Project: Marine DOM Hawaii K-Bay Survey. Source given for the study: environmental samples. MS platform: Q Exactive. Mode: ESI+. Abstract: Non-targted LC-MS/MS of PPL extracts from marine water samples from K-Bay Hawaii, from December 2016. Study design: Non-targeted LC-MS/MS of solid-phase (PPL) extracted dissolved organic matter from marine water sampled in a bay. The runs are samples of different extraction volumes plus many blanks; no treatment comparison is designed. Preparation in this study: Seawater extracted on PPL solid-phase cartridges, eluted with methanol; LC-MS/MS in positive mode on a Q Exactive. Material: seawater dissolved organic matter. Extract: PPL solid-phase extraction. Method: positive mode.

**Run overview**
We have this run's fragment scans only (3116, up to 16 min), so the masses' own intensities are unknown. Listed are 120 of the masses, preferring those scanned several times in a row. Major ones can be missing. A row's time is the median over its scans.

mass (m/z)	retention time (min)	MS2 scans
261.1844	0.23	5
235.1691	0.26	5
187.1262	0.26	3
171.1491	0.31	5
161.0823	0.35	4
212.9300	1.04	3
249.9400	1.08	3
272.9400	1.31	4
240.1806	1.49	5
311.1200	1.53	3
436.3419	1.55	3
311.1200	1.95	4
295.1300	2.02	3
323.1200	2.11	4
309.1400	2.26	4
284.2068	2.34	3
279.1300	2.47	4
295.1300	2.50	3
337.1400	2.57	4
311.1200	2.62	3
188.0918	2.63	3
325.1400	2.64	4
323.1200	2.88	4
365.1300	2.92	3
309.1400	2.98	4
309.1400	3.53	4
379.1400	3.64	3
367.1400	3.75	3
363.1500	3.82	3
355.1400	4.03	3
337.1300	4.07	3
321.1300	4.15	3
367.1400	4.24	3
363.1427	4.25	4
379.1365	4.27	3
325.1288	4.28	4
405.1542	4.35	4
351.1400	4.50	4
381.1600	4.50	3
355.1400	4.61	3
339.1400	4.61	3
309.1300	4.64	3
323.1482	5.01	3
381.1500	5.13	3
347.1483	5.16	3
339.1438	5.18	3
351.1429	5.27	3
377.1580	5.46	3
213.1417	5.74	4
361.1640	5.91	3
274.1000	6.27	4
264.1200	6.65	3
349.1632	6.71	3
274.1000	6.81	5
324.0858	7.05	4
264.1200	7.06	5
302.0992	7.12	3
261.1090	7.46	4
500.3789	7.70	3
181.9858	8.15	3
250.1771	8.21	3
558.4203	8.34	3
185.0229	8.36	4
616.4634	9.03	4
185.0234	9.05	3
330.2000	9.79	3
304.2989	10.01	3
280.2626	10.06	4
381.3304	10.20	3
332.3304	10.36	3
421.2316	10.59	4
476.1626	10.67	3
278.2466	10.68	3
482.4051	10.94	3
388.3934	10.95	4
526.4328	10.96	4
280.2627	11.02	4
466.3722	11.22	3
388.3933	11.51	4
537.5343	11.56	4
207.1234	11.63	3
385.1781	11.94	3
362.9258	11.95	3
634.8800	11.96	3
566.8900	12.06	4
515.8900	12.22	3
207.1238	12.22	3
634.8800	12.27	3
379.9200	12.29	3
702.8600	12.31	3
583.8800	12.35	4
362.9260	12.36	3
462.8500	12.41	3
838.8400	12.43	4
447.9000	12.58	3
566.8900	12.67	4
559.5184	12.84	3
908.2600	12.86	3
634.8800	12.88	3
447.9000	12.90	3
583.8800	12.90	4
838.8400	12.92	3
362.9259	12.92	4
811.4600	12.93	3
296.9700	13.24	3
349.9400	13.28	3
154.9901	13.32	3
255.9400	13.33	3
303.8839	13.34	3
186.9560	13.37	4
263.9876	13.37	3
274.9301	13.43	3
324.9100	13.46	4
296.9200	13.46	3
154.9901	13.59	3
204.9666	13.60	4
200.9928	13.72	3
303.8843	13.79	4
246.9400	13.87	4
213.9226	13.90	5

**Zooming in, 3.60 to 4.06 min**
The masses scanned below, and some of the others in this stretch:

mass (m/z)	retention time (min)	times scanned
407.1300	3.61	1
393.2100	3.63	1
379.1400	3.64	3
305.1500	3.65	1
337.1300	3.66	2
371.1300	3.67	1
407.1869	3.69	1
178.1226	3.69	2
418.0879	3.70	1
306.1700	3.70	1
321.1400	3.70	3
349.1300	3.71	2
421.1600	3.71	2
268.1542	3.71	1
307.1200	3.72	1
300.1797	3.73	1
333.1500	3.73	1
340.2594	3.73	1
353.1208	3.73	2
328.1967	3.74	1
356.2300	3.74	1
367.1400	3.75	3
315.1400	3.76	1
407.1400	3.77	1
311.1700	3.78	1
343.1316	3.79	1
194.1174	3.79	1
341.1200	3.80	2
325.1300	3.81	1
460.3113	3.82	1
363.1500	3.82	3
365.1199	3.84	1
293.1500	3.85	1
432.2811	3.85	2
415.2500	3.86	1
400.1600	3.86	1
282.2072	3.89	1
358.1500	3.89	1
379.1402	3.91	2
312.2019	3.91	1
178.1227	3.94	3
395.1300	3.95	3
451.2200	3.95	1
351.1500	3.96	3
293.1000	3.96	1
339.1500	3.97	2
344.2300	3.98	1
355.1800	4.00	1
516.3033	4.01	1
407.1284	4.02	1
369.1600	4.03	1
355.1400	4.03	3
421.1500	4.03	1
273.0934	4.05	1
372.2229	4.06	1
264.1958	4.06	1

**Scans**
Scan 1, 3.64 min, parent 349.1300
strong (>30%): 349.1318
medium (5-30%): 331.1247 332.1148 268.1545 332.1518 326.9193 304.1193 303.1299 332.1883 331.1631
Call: No confident match or formula.

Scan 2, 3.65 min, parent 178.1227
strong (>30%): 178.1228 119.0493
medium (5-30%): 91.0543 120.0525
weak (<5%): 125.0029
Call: Composition C11H16NO+; not identified further.
Annotated peaks:
91.0543: C7H7+ (C4H9NO lost)
119.0493: C8H7O+ (C3H9N lost)
178.1228: C11H16NO+ precursor

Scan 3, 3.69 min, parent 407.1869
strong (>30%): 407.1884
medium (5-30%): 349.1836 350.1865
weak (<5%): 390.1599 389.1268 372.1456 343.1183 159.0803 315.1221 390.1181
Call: Ion formula probably C16H32NaO10+. A better scan would help confirm this.
Annotated peaks:
159.0803: C11H11O+
349.1836: C14H30NaO8+ (C2H2O2 lost)
407.1884: C16H32NaO10+ precursor

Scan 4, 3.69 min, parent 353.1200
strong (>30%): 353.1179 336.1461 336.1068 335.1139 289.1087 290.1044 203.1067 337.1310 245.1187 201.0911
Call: Unassigned.

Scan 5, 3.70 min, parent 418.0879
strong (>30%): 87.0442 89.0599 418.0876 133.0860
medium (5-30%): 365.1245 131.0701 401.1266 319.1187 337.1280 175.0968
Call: Small ions: 133.0860 C6H13O3+, 89.0599 C4H9O2+, 87.0442 C4H7O2+. Often a marker: 133.0860 (polyethylene glycol unit), 89.0599 (polyethylene glycol unit); isomers are possible.

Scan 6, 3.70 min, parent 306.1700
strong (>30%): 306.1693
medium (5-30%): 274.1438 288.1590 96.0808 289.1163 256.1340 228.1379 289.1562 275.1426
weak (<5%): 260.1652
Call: C17H24NO4+; most likely C17H23NO4 as [M+H]+. No structure assigned.
Annotated peaks:
96.0808: C6H10N+
228.1379: C15H18NO+ (C2H6O3 lost)
256.1340: C16H18NO2+
260.1652: C16H22NO2+ (CH2O2 lost)
274.1438: C16H20NO3+ (CH4O lost)
288.1590: C17H22NO3+ (H2O lost)
306.1693: C17H24NO4+ precursor

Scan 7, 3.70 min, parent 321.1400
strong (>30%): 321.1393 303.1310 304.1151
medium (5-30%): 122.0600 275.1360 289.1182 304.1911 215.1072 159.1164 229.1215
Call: Level 4: C17H19F2N2O2+.
Annotated peaks:
122.0600: C7H8NO+ (C10H11F2NO lost)
159.1164: C12H15+ (C5H4F2N2O2 lost)
215.1072: C14H15O2+ (C3H4F2N2 lost)
229.1215: C15H17O2+ (C2H2F2N2 lost)
275.1360: C16H17F2N2+ (CH2O2 lost)
303.1310: C17H17F2N2O+ (H2O lost)
304.1151: C17H16F2NO2+ (NH3 lost)
321.1393: C17H19F2N2O2+ precursor

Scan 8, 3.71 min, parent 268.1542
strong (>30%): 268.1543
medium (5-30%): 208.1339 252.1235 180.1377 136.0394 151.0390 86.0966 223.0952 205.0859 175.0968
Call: Ion formula probably C14H22NO4+.
Annotated peaks:
86.0966: C5H12N+ (C9H10O4 lost)
136.0394: C7H6NO2+ (C7H16O2 lost)
151.0390: C8H7O3+ (C6H15NO lost)
175.0968: C8H15O4+ (C6H7N lost)
180.1377: C11H18NO+ (C3H4O3 lost)
205.0859: C12H13O3+
208.1339: C12H18NO2+ (C2H4O2 lost)
252.1235: C13H18NO4+ (CH4 lost)
268.1543: C14H22NO4+ precursor

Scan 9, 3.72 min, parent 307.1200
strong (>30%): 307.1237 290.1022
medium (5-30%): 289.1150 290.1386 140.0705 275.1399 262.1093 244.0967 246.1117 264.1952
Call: Unassigned.

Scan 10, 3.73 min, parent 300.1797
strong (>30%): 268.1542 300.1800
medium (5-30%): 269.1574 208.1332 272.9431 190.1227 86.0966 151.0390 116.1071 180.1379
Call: Composition C15H26NO5+; not identified further. A better scan would help confirm this.
Annotated peaks:
86.0966: C5H12N+
116.1071: C6H14NO+ (C9H12O4 lost)
151.0390: C8H7O3+
180.1379: C11H18NO+ (C4H8O4 lost)
190.1227: C12H16NO+
208.1332: C12H18NO2+ (C3H8O3 lost)
268.1542: C14H22NO4+ (CH4O lost)
300.1800: C15H26NO5+ precursor

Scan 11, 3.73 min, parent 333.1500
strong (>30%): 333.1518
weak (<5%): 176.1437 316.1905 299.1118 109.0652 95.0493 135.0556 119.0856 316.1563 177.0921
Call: Ion formula probably C13H26NaO8+. Another ion of the same compound would help confirm this.

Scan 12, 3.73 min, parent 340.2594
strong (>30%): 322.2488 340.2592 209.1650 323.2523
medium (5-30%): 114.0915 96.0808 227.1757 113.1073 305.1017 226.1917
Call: Tentatively O=C1CCCCCNC(=O)CCCCCNC(=O)CCCCCN1 (C18H33N3O3, [M+H]+). Class: Lactams.
Candidates, with the chance of each:
O=C1CCCCCNC(=O)CCCCCNC(=O)CCCCCN1 as [M+H]+, p=0.51
6-[6-(6-aminohexanoylamino)hexanoylamino]hexanoic acid, NCCCCCC(=O)NCCCCCC(=O)NCCCCCC(=O)O as [M+H-H2O]+, p=0.03
something else, p=0.46
Annotated peaks:
96.0808: C6H10N+
113.1073: C6H13N2+
114.0915: C6H12NO+
209.1650: C12H21N2O+ (C6H13NO2 lost)
226.1917: C12H24N3O+ (C6H10O2 lost)
227.1757: C12H23N2O2+ (C6H11NO lost)
322.2488: C18H32N3O2+ (H2O lost)
340.2592: C18H34N3O3+ precursor

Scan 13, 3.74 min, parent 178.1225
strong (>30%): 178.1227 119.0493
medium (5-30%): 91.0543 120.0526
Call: Composition C11H16NO+; not identified further.
Annotated peaks:
91.0543: C7H7+ (C4H9NO lost)
119.0493: C8H7O+ (C3H9N lost)
178.1227: C11H16NO+ precursor

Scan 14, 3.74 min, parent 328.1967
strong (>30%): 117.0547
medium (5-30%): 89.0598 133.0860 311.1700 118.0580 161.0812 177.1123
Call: [M+NH4]+ of C13H26O8, probably COC(=O)COCCOCCOCCOCCOCCO.
Candidates for C13H26O8 [M+NH4]+, with the chance of each:
COC(=O)COCCOCCOCCOCCOCCO, p=0.72
something else, p=0.28
Annotated peaks:
89.0598: C4H9O2+
117.0547: C5H9O3+
133.0860: C6H13O3+ (C7H17NO5 lost)
161.0812: C7H13O4+
177.1123: C8H17O4+ (C5H13NO4 lost)
311.1700: C13H27O8+ (NH3 lost)

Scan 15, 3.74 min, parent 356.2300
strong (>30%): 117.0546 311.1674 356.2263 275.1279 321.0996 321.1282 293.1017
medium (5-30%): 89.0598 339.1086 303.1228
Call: C15H34NO8+; most likely C15H30O8 as [M+NH4]+. No structure assigned. Much of the strong signal is not assigned to this ion.

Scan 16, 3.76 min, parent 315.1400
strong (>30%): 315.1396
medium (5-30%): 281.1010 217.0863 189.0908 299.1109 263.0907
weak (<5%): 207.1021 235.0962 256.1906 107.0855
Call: Small ions: 107.0855 C8H11+.

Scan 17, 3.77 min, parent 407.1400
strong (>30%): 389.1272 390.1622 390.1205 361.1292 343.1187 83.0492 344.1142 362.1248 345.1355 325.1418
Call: Small ions: 83.0492 C5H7O+.

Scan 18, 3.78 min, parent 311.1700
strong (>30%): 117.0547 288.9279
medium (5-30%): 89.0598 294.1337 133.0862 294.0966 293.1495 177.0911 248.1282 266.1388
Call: Comes out with scan 14, and together they fit one molecule, C13H26O8, as [M+NH4]+ there and [M+H]+ here. Tentatively COC(=O)COCCOCCOCCOCCOCCO or a related isomer (C13H26O8, [M+H]+).
Candidates for C13H26O8 [M+H]+, with the chance of each:
COC(=O)COCCOCCOCCOCCOCCO, p=0.20
something else, p=0.80
Annotated peaks:
89.0598: C4H9O2+
117.0547: C5H9O3+ (C8H18O5 lost)
133.0862: C6H13O3+ (C7H14O5 lost)
177.0911: C11H13O2+

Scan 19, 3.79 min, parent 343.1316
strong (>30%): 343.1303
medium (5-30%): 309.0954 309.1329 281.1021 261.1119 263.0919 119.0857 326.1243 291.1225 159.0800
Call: Small ions: 119.0857 C9H11+.

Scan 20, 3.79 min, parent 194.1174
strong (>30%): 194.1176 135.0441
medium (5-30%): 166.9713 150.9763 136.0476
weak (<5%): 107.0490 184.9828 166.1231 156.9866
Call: Composition C11H16NO2+; not identified further.
Annotated peaks:
107.0490: C7H7O+ (C4H9NO lost)
135.0441: C8H7O2+ (C3H9N lost)
166.1231: C10H16NO+ (CO lost)
194.1176: C11H16NO2+ precursor

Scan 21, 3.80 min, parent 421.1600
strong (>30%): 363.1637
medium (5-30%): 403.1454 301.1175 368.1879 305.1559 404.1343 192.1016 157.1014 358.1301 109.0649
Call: Precursor loses NH3 to 404.1343. Small ions: 157.1014 C12H13+, 109.0649 C7H9O+.

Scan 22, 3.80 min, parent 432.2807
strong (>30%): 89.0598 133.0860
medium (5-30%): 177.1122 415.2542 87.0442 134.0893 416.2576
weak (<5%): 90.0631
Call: [M+NH4]+ of C18H38O10, probably Nonaethylene glycol, OCCOCCOCCOCCOCCOCCOCCOCCOCCO.
Candidates for C18H38O10 [M+NH4]+, with the chance of each:
Nonaethylene glycol, OCCOCCOCCOCCOCCOCCOCCOCCOCCO, p=0.88
something else, p=0.12
Annotated peaks:
87.0442: C4H7O2+
89.0598: C4H9O2+
133.0860: C6H13O3+
177.1122: C8H17O4+
415.2542: C18H39O10+ (NH3 lost)

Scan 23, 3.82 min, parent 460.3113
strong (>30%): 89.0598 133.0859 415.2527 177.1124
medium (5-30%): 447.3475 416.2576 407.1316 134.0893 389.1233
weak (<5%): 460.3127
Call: Tentatively PEG-10EO, CCOCCOCCOCCOCCOCCOCCOCCOCCOCCO (C20H42O10, [M+NH4]+).
Candidates for C20H42O10 [M+NH4]+, with the chance of each:
PEG-10EO, CCOCCOCCOCCOCCOCCOCCOCCOCCOCCO, p=0.52
something else, p=0.48
Annotated peaks:
89.0598: C4H9O2+
133.0859: C6H13O3+
177.1124: C8H17O4+
415.2527: C18H39O10+ (C2H7N lost)
460.3127: C20H46NO10+ precursor

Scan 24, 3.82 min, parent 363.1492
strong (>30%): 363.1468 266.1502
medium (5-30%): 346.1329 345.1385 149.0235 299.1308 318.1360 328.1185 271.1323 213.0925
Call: Precursor loses H2O to 345.1385.

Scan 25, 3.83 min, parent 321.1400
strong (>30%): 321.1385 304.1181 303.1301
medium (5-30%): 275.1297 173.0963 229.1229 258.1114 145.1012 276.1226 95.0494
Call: Precursor loses H2O to 303.1301. Small ions: 95.0494 C6H7O+.

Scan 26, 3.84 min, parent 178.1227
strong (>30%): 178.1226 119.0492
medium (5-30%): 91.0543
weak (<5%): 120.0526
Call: Composition C11H16NO+; not identified further.
Annotated peaks:
91.0543: C7H7+ (C4H9NO lost)
119.0492: C8H7O+ (C3H9N lost)
178.1226: C11H16NO+ precursor

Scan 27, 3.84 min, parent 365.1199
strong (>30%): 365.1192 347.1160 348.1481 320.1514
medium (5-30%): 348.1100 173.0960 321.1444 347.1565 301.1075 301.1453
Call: Ion formula probably C16H22NaO8+.

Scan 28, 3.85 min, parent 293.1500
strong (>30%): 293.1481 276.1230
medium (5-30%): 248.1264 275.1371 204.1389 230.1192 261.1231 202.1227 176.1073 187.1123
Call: Composition C15H21N2O4+; not identified further.
Candidates for C15H20N2O4 [M+H]+, with the chance of each:
Bripiodionen, CC(C)C1OC(=C2C(=O)C(CC(N)=O)N=C2O)C=CC1C, p=0.17
Epiderstatin, CC1CC(C)C(O)=NC1=CC(=O)CC1CC(=O)N=C(O)C1, p=0.09
something else, p=0.74
Annotated peaks:
176.1073: C11H14NO+ (C4H7NO3 lost)
187.1123: C13H15O+ (C2H6N2O3 lost)
202.1227: C13H16NO+ (C2H5NO3 lost)
204.1389: C13H18NO+ (C2H3NO3 lost)
261.1231: C14H17N2O3+ (CH4O lost)
276.1230: C15H18NO4+ (NH3 lost)
293.1481: C15H21N2O4+ precursor

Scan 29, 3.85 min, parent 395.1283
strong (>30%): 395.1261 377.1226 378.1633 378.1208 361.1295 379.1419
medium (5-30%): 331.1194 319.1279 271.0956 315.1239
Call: Likely metal adduct ion.

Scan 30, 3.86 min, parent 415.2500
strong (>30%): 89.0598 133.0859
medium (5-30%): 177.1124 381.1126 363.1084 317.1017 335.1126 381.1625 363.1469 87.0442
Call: Small ions: 133.0859 C6H13O3+, 89.0598 C4H9O2+, 87.0442 C4H7O2+. Often a marker: 133.0859 (polyethylene glycol unit), 89.0598 (polyethylene glycol unit); isomers are possible.

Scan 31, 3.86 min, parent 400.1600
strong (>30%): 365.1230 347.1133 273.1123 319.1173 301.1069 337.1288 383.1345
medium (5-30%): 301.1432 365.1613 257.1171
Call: C18H26NO9+; most likely C18H22O9 as [M+NH4]+. No structure assigned.
Annotated peaks:
257.1171: C16H17O3+
273.1123: C16H17O4+
301.1069: C17H17O5+
319.1173: C17H19O6+
337.1288: C17H21O7+ (CH5NO2 lost)
347.1133: C18H19O7+ (2 H2O + NH3 lost)
365.1230: C18H21O8+ (H2O + NH3 lost)
383.1345: C18H23O9+ (NH3 lost)

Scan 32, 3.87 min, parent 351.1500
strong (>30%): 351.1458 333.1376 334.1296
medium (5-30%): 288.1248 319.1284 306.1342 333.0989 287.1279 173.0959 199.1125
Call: Unknown.

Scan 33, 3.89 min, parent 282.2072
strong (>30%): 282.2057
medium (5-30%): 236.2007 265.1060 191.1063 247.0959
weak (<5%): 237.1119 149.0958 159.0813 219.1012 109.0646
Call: Ion formula probably C16H28NO3+. Another ion of the same compound would help confirm this.

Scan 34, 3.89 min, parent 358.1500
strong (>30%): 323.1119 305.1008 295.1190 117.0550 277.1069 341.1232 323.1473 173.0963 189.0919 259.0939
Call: C16H24NO8+; most likely C16H20O8 as [M+NH4]+. No structure assigned.
Annotated peaks:
117.0550: C5H9O3+
173.0963: C12H13O+ (C4H11NO7 lost)
189.0919: C12H13O2+ (C4H11NO6 lost)
277.1069: C15H17O5+
295.1190: C15H19O6+ (CH5NO2 lost)
305.1008: C16H17O6+ (2 H2O + NH3 lost)
323.1119: C16H19O7+ (H2O + NH3 lost)
341.1232: C16H21O8+ (NH3 lost)

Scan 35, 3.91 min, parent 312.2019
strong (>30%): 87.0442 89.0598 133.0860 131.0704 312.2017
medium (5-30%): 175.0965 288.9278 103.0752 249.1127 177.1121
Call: C13H30NO7+; most likely C13H26O7 as [M+NH4]+. No structure assigned.
Candidates for C13H26O7 [M+NH4]+, with the chance of each:
COCCOCCOCCOCCOCCC(=O)OC, p=0.10
something else, p=0.90
Annotated peaks:
87.0442: C4H7O2+
89.0598: C4H9O2+
103.0752: C5H11O2+
131.0704: C6H11O3+
133.0860: C6H13O3+ (C7H17NO4 lost)
177.1121: C8H17O4+ (C5H13NO3 lost)
312.2017: C13H30NO7+ precursor

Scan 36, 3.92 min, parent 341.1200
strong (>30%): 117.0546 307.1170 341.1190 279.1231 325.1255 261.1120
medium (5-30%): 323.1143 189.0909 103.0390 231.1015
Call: Small ions: 117.0546 C5H9O3+, 103.0390 C4H7O3+.

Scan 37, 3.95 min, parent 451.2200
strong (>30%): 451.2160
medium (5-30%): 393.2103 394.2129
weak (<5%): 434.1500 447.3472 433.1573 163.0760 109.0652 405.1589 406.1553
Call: Small ions: 109.0652 C7H9O+.

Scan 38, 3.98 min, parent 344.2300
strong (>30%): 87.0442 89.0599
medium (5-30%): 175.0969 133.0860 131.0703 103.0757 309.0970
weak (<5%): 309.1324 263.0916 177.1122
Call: C14H34NO8+; most likely C14H30O8 as [M+NH4]+. No structure assigned.
Candidates for C14H30O8 [M+NH4]+, with the chance of each:
heptaethylene glycol, OCCOCCOCCOCCOCCOCCOCCO, p=0.18
COC(COCCOCCOCCOCCOCCO)OC (in silico), p=0.10
something else, p=0.72
Annotated peaks:
87.0442: C4H7O2+
89.0599: C4H9O2+
103.0757: C5H11O2+
131.0703: C6H11O3+
133.0860: C6H13O3+
175.0969: C8H15O4+
177.1122: C8H17O4+

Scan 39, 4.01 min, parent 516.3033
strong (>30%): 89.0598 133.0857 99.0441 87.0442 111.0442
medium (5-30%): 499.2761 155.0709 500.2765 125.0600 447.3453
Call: Ion formula probably C22H46NO12+.
Candidates for C22H42O12 [M+NH4]+, with the chance of each:
OCCOCCOCCOCCOC1COC2C(OCCOCCOCCOCCO)COC12, p=0.28
O=C(CCCCC(=O)OCCOCCOCCOCCO)OCCOCCOCCOCCO, p=0.06
OCCOCCOCCOCCOCCOC1COC2C(OCCOCCOCCO)COC12 (in silico), p=0.03
something else, p=0.63
Annotated peaks:
87.0442: C4H7O2+
89.0598: C4H9O2+
99.0441: C5H7O2+
111.0442: C6H7O2+
125.0600: C7H9O2+
133.0857: C6H13O3+
155.0709: C8H11O3+
499.2761: C22H43O12+ (NH3 lost)

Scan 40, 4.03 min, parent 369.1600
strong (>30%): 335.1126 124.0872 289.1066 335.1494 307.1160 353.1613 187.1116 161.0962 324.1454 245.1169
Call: No annotation.

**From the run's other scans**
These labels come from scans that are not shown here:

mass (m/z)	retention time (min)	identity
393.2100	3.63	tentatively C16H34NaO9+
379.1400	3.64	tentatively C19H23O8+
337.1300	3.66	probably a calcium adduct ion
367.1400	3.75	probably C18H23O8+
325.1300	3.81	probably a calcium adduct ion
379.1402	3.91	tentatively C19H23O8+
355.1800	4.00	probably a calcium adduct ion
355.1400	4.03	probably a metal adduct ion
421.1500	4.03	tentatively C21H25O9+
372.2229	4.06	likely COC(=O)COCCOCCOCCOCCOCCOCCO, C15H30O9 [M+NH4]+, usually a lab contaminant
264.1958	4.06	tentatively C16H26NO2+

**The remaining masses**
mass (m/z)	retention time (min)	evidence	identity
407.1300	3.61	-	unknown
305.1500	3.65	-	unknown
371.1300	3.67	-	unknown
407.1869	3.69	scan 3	tentatively C16H32NaO10+
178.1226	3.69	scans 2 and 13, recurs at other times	C11H16NO+ (perhaps background, or a peak's tail)
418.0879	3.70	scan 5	unknown
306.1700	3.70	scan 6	probably C17H23NO4 [M+H]+
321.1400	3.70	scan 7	C17H19F2N2O2+
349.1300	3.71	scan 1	unknown
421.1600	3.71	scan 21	unknown
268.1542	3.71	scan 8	tentatively C14H22NO4+
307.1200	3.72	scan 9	unknown
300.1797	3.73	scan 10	probably C15H26NO5+
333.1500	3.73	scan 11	tentatively C13H26NaO8+
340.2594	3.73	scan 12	tentatively O=C1CCCCCNC(=O)CCCCCNC(=O)CCCCCN1, C18H33N3O3 [M+H]+, usually a lab contaminant
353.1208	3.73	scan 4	unknown
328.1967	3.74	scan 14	likely COC(=O)COCCOCCOCCOCCOCCO, C13H26O8 [M+NH4]+, usually a lab contaminant
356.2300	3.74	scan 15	probably C15H30O8 [M+NH4]+ (the spectrum may be mixed)
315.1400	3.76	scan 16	unknown
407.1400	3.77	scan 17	unknown
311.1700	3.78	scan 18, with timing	probably [M+H]+ of the molecule that gives 328.1967 (likely COC(=O)COCCOCCOCCOCCOCCO), usually a lab contaminant
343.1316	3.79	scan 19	unknown
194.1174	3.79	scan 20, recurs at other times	C11H16NO2+ (perhaps background, or a peak's tail)
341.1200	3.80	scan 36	unknown
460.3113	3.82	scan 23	tentatively PEG-10EO, C20H42O10 [M+NH4]+, usually a lab contaminant
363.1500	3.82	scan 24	unknown
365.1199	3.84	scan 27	tentatively C16H22NaO8+
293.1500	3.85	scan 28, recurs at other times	C15H21N2O4+ (perhaps background, or a peak's tail)
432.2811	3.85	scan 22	likely Nonaethylene glycol, C18H38O10 [M+NH4]+, usually a lab contaminant
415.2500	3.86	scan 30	unknown
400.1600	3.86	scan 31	probably C18H22O9 [M+NH4]+
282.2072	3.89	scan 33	tentatively C16H28NO3+
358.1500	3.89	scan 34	probably C16H20O8 [M+NH4]+
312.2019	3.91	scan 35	probably C13H26O7 [M+NH4]+
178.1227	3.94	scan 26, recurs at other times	C11H16NO+ (perhaps background, or a peak's tail)
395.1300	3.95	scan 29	probably a metal adduct ion
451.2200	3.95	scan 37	unknown
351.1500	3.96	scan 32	unknown
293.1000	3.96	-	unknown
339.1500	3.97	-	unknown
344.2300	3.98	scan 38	probably C14H30O8 [M+NH4]+
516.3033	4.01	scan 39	tentatively C22H46NO12+
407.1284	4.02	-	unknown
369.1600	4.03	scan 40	unknown
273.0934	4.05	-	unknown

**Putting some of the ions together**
- At 3.74 min, 2 masses probably come from one molecule, likely COC(=O)COCCOCCOCCOCCOCCO (C13H26O8), usually a lab contaminant: 328.1967 [M+NH4]+ and 311.1700 [M+H]+.